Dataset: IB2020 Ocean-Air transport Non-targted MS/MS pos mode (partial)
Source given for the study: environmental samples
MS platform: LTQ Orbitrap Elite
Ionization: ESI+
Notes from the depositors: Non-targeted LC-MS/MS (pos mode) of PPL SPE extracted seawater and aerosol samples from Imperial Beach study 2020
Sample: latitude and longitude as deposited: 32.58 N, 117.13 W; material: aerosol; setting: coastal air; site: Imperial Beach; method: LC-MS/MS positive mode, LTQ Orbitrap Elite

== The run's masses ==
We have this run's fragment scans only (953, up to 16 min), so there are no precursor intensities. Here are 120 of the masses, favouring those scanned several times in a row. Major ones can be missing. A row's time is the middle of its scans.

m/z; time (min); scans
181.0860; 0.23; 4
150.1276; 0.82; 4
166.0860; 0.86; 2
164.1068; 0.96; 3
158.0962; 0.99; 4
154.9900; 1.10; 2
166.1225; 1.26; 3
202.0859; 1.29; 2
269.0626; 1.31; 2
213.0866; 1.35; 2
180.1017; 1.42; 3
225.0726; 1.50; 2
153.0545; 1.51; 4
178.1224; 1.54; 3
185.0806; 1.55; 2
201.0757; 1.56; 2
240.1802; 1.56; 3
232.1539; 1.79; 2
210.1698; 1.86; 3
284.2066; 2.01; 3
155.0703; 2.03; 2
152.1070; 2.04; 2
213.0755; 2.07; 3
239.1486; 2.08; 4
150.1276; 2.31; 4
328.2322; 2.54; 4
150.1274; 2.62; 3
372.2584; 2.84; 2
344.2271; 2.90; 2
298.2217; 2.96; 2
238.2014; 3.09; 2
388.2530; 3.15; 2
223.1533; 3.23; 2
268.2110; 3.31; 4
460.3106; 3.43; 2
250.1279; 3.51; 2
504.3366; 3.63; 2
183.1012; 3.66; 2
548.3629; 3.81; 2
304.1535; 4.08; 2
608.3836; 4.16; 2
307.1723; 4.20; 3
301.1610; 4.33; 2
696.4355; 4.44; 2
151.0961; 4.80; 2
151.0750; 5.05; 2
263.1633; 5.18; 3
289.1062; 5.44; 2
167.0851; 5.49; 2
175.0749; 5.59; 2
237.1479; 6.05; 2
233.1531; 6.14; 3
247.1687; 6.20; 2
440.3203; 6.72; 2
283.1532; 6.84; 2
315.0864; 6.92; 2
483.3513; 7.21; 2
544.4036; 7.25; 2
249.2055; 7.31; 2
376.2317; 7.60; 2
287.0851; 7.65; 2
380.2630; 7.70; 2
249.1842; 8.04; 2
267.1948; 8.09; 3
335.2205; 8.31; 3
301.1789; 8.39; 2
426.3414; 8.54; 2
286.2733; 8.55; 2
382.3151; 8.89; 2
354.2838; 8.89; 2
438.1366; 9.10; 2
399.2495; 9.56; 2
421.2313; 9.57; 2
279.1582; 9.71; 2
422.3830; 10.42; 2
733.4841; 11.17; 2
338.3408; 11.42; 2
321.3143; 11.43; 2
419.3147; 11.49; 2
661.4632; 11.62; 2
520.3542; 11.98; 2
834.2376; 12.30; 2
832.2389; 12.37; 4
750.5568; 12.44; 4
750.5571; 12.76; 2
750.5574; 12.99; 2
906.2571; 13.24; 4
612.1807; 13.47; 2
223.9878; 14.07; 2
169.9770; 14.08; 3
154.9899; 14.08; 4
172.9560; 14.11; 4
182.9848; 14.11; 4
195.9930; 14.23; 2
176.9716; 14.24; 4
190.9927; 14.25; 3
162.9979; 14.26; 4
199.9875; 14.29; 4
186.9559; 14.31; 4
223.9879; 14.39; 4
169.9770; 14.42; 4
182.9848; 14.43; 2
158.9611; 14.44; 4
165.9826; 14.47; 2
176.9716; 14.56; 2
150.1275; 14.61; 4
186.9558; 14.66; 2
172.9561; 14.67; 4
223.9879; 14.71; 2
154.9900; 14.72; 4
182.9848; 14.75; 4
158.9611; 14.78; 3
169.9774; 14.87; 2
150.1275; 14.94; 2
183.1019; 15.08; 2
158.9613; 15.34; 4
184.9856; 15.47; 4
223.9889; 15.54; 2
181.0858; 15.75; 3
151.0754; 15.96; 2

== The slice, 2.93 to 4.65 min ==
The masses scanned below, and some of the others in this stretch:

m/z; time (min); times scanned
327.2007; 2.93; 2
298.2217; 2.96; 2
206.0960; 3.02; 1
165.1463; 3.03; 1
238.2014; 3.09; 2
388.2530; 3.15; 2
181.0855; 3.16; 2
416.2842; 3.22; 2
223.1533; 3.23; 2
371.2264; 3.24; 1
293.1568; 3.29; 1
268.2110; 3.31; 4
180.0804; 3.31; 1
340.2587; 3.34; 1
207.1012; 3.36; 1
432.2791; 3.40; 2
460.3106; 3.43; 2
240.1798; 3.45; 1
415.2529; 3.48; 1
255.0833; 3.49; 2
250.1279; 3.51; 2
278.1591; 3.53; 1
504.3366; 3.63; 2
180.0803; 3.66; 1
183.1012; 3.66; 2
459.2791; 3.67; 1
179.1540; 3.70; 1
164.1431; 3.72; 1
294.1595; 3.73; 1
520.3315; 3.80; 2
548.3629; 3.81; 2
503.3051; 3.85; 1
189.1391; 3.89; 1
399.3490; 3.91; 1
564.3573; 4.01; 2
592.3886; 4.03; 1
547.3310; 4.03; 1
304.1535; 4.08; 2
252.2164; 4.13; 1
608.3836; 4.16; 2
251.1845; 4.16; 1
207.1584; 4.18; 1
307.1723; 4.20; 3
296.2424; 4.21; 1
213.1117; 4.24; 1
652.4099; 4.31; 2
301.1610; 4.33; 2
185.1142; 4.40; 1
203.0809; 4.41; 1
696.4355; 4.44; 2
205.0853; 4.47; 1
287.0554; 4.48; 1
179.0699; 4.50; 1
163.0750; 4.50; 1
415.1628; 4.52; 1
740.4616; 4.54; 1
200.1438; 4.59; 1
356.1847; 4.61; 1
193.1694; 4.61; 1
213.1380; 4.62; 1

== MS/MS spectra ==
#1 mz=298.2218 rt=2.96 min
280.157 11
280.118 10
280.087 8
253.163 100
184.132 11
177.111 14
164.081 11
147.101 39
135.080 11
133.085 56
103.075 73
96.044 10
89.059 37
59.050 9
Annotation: Likely formula C13H28O6 ([M+NH4]+, ion C13H32NO6+).
Fragment ions: 253.163 C11H25O6+ (C2H7N lost); 184.132 C10H18NO2+; 147.101 C7H15O3+; 135.080 C9H11O+; 133.085 C6H13O3+; 103.075 C5H11O2+; 89.059 C4H9O2+; 59.050 C3H7O+

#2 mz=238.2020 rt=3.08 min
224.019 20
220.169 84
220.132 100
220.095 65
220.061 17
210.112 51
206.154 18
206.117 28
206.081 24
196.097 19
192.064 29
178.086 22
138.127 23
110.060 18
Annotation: No confident match or formula.

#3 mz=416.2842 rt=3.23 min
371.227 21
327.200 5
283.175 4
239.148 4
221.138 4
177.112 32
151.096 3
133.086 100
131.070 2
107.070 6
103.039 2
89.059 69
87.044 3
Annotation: Likely formula C18H38O9 ([M+NH4]+, ion C18H42NO9+).
Ranked candidates for C18H38O9 [M+NH4]+: 41% 3,6,9,12,15,18,21,24-octaoxahexacosan-1-ol, CCOCCOCCOCCOCCOCCOCCOCCOCCO; 59% something else
Fragment ions: 371.227 C16H35O9+ (C2H7N lost); 327.200 C14H31O8+ (C4H11NO lost); 283.175 C12H27O7+ (C6H15NO2 lost); 177.112 C8H17O4+; 133.086 C6H13O3+; 107.070 C4H11O3+; 89.059 C4H9O2+

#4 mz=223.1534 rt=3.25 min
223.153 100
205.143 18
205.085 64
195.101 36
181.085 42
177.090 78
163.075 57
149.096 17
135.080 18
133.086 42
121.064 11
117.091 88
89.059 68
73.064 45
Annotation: [M+H]+ of C10H22O5, probably 3,6,9,12-Tetraoxatetradecan-1-ol, CCOCCOCCOCCOCCO.

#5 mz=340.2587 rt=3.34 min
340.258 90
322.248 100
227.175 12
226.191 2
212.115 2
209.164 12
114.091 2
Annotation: [M+H]+ of C18H33N3O3, probably O=C1CCCCCNC(=O)CCCCCNC(=O)CCCCCN1. Likely class: Lactams.
Ranked candidates for C18H33N3O3 [M+H]+: 74% O=C1CCCCCNC(=O)CCCCCNC(=O)CCCCCN1; 26% something else
Fragment ions: 340.258 precursor; 322.248 C18H32N3O2+ (H2O lost); 227.175 C12H23N2O2+ (C6H11NO lost); 209.164 C12H21N2O+ (C6H13NO2 lost)

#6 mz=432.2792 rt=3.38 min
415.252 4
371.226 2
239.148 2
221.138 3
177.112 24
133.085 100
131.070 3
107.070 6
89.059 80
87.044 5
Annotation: [M+NH4]+ of C18H38O10, probably Nonaethylene glycol, OCCOCCOCCOCCOCCOCCOCCOCCOCCO. Likely class: Organooxygen compounds.
Ranked candidates for C18H38O10 [M+NH4]+: 88% Nonaethylene glycol, OCCOCCOCCOCCOCCOCCOCCOCCOCCO; 12% something else
Fragment ions: 415.252 C18H39O10+ (NH3 lost); 177.112 C8H17O4+; 133.085 C6H13O3+; 107.070 C4H11O3+; 89.059 C4H9O2+; 87.044 C4H7O2+

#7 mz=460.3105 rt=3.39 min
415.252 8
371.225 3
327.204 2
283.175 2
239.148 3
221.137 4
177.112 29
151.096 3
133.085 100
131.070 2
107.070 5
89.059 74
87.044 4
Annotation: [M+NH4]+ of C20H42O10; best candidate, uncertain: PEG-10EO, CCOCCOCCOCCOCCOCCOCCOCCOCCOCCO. Likely class: Organooxygen compounds.
Ranked candidates for C20H42O10 [M+NH4]+: 54% PEG-10EO, CCOCCOCCOCCOCCOCCOCCOCCOCCOCCO; 46% something else
Fragment ions: 415.252 C18H39O10+ (C2H7N lost); 177.112 C8H17O4+; 133.085 C6H13O3+; 107.070 C4H11O3+; 89.059 C4H9O2+

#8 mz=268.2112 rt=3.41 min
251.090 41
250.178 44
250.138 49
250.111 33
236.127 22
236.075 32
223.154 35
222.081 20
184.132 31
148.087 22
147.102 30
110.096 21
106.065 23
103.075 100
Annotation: The ion is C12H30NO5+. A better scan would help confirm this.

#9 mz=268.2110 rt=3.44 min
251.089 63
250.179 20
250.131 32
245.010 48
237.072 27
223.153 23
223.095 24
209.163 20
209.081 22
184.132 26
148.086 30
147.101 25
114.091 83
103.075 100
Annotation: Mass differences fit C2H7N to 223.153.

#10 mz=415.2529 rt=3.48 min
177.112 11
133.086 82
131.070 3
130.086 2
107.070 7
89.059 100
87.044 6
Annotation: Comes out with scan 6, and the two masses fit one molecule, C18H38O10, as [M+NH4]+ there and [M+H]+ here. [M+H]+ of C18H38O10: Nonaethylene glycol, OCCOCCOCCOCCOCCOCCOCCOCCOCCO, or an isomer much like it. Likely class: Organooxygen compounds.
Ranked candidates for C18H38O10 [M+H]+: 46% Nonaethylene glycol, OCCOCCOCCOCCOCCOCCOCCOCCOCCO; 54% something else
Fragment ions: 177.112 C8H17O4+; 133.086 C6H13O3+; 107.070 C4H11O3+; 89.059 C4H9O2+; 87.044 C4H7O2+

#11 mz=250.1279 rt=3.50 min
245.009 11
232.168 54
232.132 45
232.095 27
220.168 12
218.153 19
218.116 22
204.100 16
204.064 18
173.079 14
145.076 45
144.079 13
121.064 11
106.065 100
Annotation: Low-mass fragments fit 145.076 C9H9N2+.

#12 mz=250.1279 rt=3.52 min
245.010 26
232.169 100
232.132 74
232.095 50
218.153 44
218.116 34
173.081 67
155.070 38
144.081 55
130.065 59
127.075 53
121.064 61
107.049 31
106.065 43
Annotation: The ion is C10H20NO6+. A better scan would help confirm this.

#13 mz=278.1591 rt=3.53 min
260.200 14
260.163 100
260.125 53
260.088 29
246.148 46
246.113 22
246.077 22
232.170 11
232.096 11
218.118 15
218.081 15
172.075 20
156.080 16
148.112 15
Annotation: Best ion formula, uncertain: C12H24NO6+. This ion alone may not settle the call.

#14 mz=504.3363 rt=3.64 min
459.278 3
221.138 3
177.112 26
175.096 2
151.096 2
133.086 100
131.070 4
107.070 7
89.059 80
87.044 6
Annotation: [M+NH4]+ of C22H46O11; best candidate, uncertain: CCOCCOCCOCCOCCOCCOCCOCCOCCOCCOCCO. Likely class: Organooxygen compounds.
Ranked candidates for C22H46O11 [M+NH4]+: 64% CCOCCOCCOCCOCCOCCOCCOCCOCCOCCOCCO; 3% OCCOCCOCCOCCOCCCCOCCOCCOCCOCCOCCO; 33% something else
Fragment ions: 177.112 C8H17O4+; 133.086 C6H13O3+; 131.070 C6H11O3+; 107.070 C4H11O3+; 89.059 C4H9O2+; 87.044 C4H7O2+

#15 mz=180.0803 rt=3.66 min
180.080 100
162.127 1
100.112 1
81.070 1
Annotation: The ion is C13H10N+.

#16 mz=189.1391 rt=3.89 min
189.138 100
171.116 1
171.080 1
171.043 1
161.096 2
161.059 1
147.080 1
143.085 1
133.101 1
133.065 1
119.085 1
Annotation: Low-mass fragments fit 143.085 C11H11+, 133.101 C10H13+, 119.085 C9H11+.

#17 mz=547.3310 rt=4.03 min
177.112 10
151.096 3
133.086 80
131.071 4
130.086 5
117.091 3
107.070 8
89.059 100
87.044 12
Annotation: [M+H]+ of C24H50O13, probably dodecaethylene glycol, OCCOCCOCCOCCOCCOCCOCCOCCOCCOCCOCCOCCO. Likely class: Organooxygen compounds.
Ranked candidates for C24H50O13 [M+H]+: 83% dodecaethylene glycol, OCCOCCOCCOCCOCCOCCOCCOCCOCCOCCOCCOCCO; 17% something else
Fragment ions: 177.112 C8H17O4+; 133.086 C6H13O3+; 107.070 C4H11O3+; 89.059 C4H9O2+; 87.044 C4H7O2+

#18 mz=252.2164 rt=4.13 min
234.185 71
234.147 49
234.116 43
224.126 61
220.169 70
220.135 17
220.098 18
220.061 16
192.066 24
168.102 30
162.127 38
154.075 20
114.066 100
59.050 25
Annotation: Best ion formula, uncertain: C12H30NO4+. A better scan would help confirm this.

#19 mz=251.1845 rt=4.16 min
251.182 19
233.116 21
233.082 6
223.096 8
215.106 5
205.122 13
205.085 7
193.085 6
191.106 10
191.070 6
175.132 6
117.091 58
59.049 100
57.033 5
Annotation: [M+H]+ of C12H26O5; a weak lead is Tetrapropylene glycol, CC(O)COC(C)COC(C)COC(C)CO or something close to it. Likely class: Organooxygen compounds.
Ranked candidates for C12H26O5 [M+H]+: 26% Tetrapropylene glycol, CC(O)COC(C)COC(C)COC(C)CO; 11% CC(O)COCC(C)OC(C)COCC(C)O; 63% something else
Fragment ions: 251.182 precursor; 175.132 C9H19O3+ (C3H8O2 lost); 117.091 C6H13O2+ (C6H14O3 lost); 59.049 C3H7O+ (C9H20O4 lost); 57.033 C3H5O+

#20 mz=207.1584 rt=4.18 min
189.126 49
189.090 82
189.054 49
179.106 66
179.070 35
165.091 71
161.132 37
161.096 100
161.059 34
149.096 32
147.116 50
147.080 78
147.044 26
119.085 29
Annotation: The ion is C10H23O4+. A better scan would help confirm this.

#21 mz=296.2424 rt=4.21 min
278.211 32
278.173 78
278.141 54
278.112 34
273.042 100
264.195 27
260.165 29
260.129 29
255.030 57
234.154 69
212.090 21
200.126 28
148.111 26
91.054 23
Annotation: Low-mass fragments fit 91.054 C7H7+.

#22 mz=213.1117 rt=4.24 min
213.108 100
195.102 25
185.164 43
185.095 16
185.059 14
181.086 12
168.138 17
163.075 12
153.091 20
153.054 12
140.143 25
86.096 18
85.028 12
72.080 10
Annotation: Mass differences fit H2O to 195.102, CH4O to 181.086, C2H4O2 to 153.091. Low-mass fragments fit 153.091 C9H13O2+, 153.054 C8H9O3+, 85.028 C4H5O2+, 72.080 C4H10N+.

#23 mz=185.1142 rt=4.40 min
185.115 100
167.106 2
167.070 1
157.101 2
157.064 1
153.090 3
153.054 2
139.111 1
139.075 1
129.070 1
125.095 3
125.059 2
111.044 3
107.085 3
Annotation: Low-mass fragments fit 139.075 C8H11O2+, 125.059 C7H9O2+, 111.044 C6H7O2+.

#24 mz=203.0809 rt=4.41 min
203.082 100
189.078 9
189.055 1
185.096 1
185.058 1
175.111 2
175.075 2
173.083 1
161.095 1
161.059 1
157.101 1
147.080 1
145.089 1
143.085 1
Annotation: Best ion formula, uncertain: C11H11N2O2+.

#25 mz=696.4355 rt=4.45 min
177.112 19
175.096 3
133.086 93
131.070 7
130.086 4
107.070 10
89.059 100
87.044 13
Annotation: [M+NH4]+ of C30H62O16, probably HO-PEG15-OH, OCCOCCOCCOCCOCCOCCOCCOCCOCCOCCOCCOCCOCCOCCOCCO. Likely class: Organooxygen compounds.
Ranked candidates for C30H62O16 [M+NH4]+: 89% HO-PEG15-OH, OCCOCCOCCOCCOCCOCCOCCOCCOCCOCCOCCOCCOCCOCCOCCO; 11% something else
Fragment ions: 177.112 C8H17O4+; 133.086 C6H13O3+; 131.070 C6H11O3+; 107.070 C4H11O3+; 89.059 C4H9O2+; 87.044 C4H7O2+

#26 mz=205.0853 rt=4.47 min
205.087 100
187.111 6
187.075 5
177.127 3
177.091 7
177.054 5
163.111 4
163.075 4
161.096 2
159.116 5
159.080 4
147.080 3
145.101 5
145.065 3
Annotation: Mass differences fit H2O to 187.075, CO to 177.091, C2H4 to 177.054, C2H2O to 163.075. Low-mass fragments fit 145.101 C11H13+.

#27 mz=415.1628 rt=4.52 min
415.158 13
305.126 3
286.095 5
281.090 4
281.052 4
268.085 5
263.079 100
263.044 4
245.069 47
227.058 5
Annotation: Reads as metal adduct ion.

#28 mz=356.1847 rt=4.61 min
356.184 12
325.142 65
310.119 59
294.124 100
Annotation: [M+H]+ of Glaucine (C21H25NO4); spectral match. COc1cc2c(cc1OC)-c1c(OC)c(OC)cc3c1C(C2)N(C)CC3. Compound class: Aporphines.
Fragment ions: 356.184 precursor; 325.142 C20H21O4+ (CH5N lost); 310.119 C19H18O4+•; 294.124 C19H18O3+•

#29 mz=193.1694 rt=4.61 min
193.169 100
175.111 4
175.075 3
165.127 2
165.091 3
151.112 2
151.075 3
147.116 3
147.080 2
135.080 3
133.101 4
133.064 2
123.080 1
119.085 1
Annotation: Low-mass fragments fit 147.116 C11H15+, 133.101 C10H13+, 119.085 C9H11+.

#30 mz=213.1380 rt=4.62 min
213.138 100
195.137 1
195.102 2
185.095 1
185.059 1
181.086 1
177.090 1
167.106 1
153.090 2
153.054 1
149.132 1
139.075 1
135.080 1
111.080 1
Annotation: Unassigned.

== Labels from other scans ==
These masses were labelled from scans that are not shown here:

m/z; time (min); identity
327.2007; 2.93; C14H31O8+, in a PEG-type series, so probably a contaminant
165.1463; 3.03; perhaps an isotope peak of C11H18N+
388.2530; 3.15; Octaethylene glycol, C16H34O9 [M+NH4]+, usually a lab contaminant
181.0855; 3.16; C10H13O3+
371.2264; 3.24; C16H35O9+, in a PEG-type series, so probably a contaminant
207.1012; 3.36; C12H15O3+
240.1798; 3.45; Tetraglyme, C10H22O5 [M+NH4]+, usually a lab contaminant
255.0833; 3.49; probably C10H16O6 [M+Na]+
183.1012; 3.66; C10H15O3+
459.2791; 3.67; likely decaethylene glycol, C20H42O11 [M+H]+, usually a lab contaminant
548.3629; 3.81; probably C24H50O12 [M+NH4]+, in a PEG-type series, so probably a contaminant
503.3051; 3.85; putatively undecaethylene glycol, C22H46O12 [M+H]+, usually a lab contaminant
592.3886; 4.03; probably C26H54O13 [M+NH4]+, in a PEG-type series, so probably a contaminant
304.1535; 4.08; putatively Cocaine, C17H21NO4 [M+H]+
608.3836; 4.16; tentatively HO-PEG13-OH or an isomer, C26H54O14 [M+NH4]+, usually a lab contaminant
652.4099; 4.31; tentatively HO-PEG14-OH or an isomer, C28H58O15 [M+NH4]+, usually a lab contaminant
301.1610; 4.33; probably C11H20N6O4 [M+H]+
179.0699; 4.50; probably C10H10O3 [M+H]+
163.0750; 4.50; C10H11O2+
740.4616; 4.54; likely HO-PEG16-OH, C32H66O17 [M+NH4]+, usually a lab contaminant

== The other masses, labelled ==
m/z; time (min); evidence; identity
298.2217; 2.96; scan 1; probably C13H28O6 [M+NH4]+
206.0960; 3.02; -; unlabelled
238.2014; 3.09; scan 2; unlabelled
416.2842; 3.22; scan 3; probably C18H38O9 [M+NH4]+, in a PEG-type series, so probably a contaminant
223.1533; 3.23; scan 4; likely 3,6,9,12-Tetraoxatetradecan-1-ol, C10H22O5 [M+H]+, usually a lab contaminant
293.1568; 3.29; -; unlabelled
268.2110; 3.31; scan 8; probably C12H30NO5+
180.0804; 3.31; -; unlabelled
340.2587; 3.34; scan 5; likely O=C1CCCCCNC(=O)CCCCCNC(=O)CCCCCN1, C18H33N3O3 [M+H]+, usually a lab contaminant
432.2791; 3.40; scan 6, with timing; probably [M+NH4]+ of the molecule that gives 415.2529 (Nonaethylene glycol or an isomer), usually a lab contaminant
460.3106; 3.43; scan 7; tentatively PEG-10EO, C20H42O10 [M+NH4]+, usually a lab contaminant
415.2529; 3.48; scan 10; Nonaethylene glycol or an isomer, C18H38O10 [M+H]+, usually a lab contaminant
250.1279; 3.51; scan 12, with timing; probably [M+NH4]+ of the molecule that gives 255.0833 (C10H16O6)
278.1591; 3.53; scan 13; tentatively C12H24NO6+
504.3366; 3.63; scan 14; tentatively CCOCCOCCOCCOCCOCCOCCOCCOCCOCCOCCO, C22H46O11 [M+NH4]+, usually a lab contaminant
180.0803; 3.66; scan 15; probably C13H10N+
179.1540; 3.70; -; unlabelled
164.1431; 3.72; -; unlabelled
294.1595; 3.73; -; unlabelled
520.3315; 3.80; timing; probably [M+NH4]+ of the molecule that gives 503.3051 (putatively undecaethylene glycol), usually a lab contaminant
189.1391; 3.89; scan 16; unlabelled
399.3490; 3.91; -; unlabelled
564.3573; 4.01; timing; probably [M+NH4]+ of the molecule that gives 547.3310 (likely dodecaethylene glycol), usually a lab contaminant
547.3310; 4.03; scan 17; likely dodecaethylene glycol, C24H50O13 [M+H]+, usually a lab contaminant
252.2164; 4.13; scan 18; tentatively C12H30NO4+
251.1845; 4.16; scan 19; tentatively Tetrapropylene glycol or an isomer, C12H26O5 [M+H]+, usually a lab contaminant
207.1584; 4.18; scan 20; probably C10H23O4+
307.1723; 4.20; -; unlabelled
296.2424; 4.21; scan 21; unlabelled
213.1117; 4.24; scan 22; unlabelled
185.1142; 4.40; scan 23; unlabelled
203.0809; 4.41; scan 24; tentatively C11H11N2O2+
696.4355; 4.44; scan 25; likely HO-PEG15-OH, C30H62O16 [M+NH4]+, usually a lab contaminant
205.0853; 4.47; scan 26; unlabelled
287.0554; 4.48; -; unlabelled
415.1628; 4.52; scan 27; probably a metal adduct ion
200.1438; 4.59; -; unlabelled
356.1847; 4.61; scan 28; putatively Glaucine, C21H25NO4 [M+H]+
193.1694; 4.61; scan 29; unlabelled
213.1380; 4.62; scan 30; unlabelled

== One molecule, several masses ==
- At 3.48 min, 2 masses probably come from one molecule, Nonaethylene glycol or an isomer (C18H38O10), usually a lab contaminant: 415.2529 [M+H]+ and 432.2791 [M+NH4]+.
- At 3.49 min, 2 masses probably come from one molecule, C10H16O6: 255.0833 [M+Na]+ and 250.1279 [M+NH4]+.
- At 3.85 min, 2 masses probably come from one molecule, putatively undecaethylene glycol (C22H46O12), usually a lab contaminant: 503.3051 [M+H]+ and 520.3315 [M+NH4]+.
- At 4.03 min, 2 masses probably come from one molecule, likely dodecaethylene glycol (C24H50O13), usually a lab contaminant: 547.3310 [M+H]+ and 564.3573 [M+NH4]+.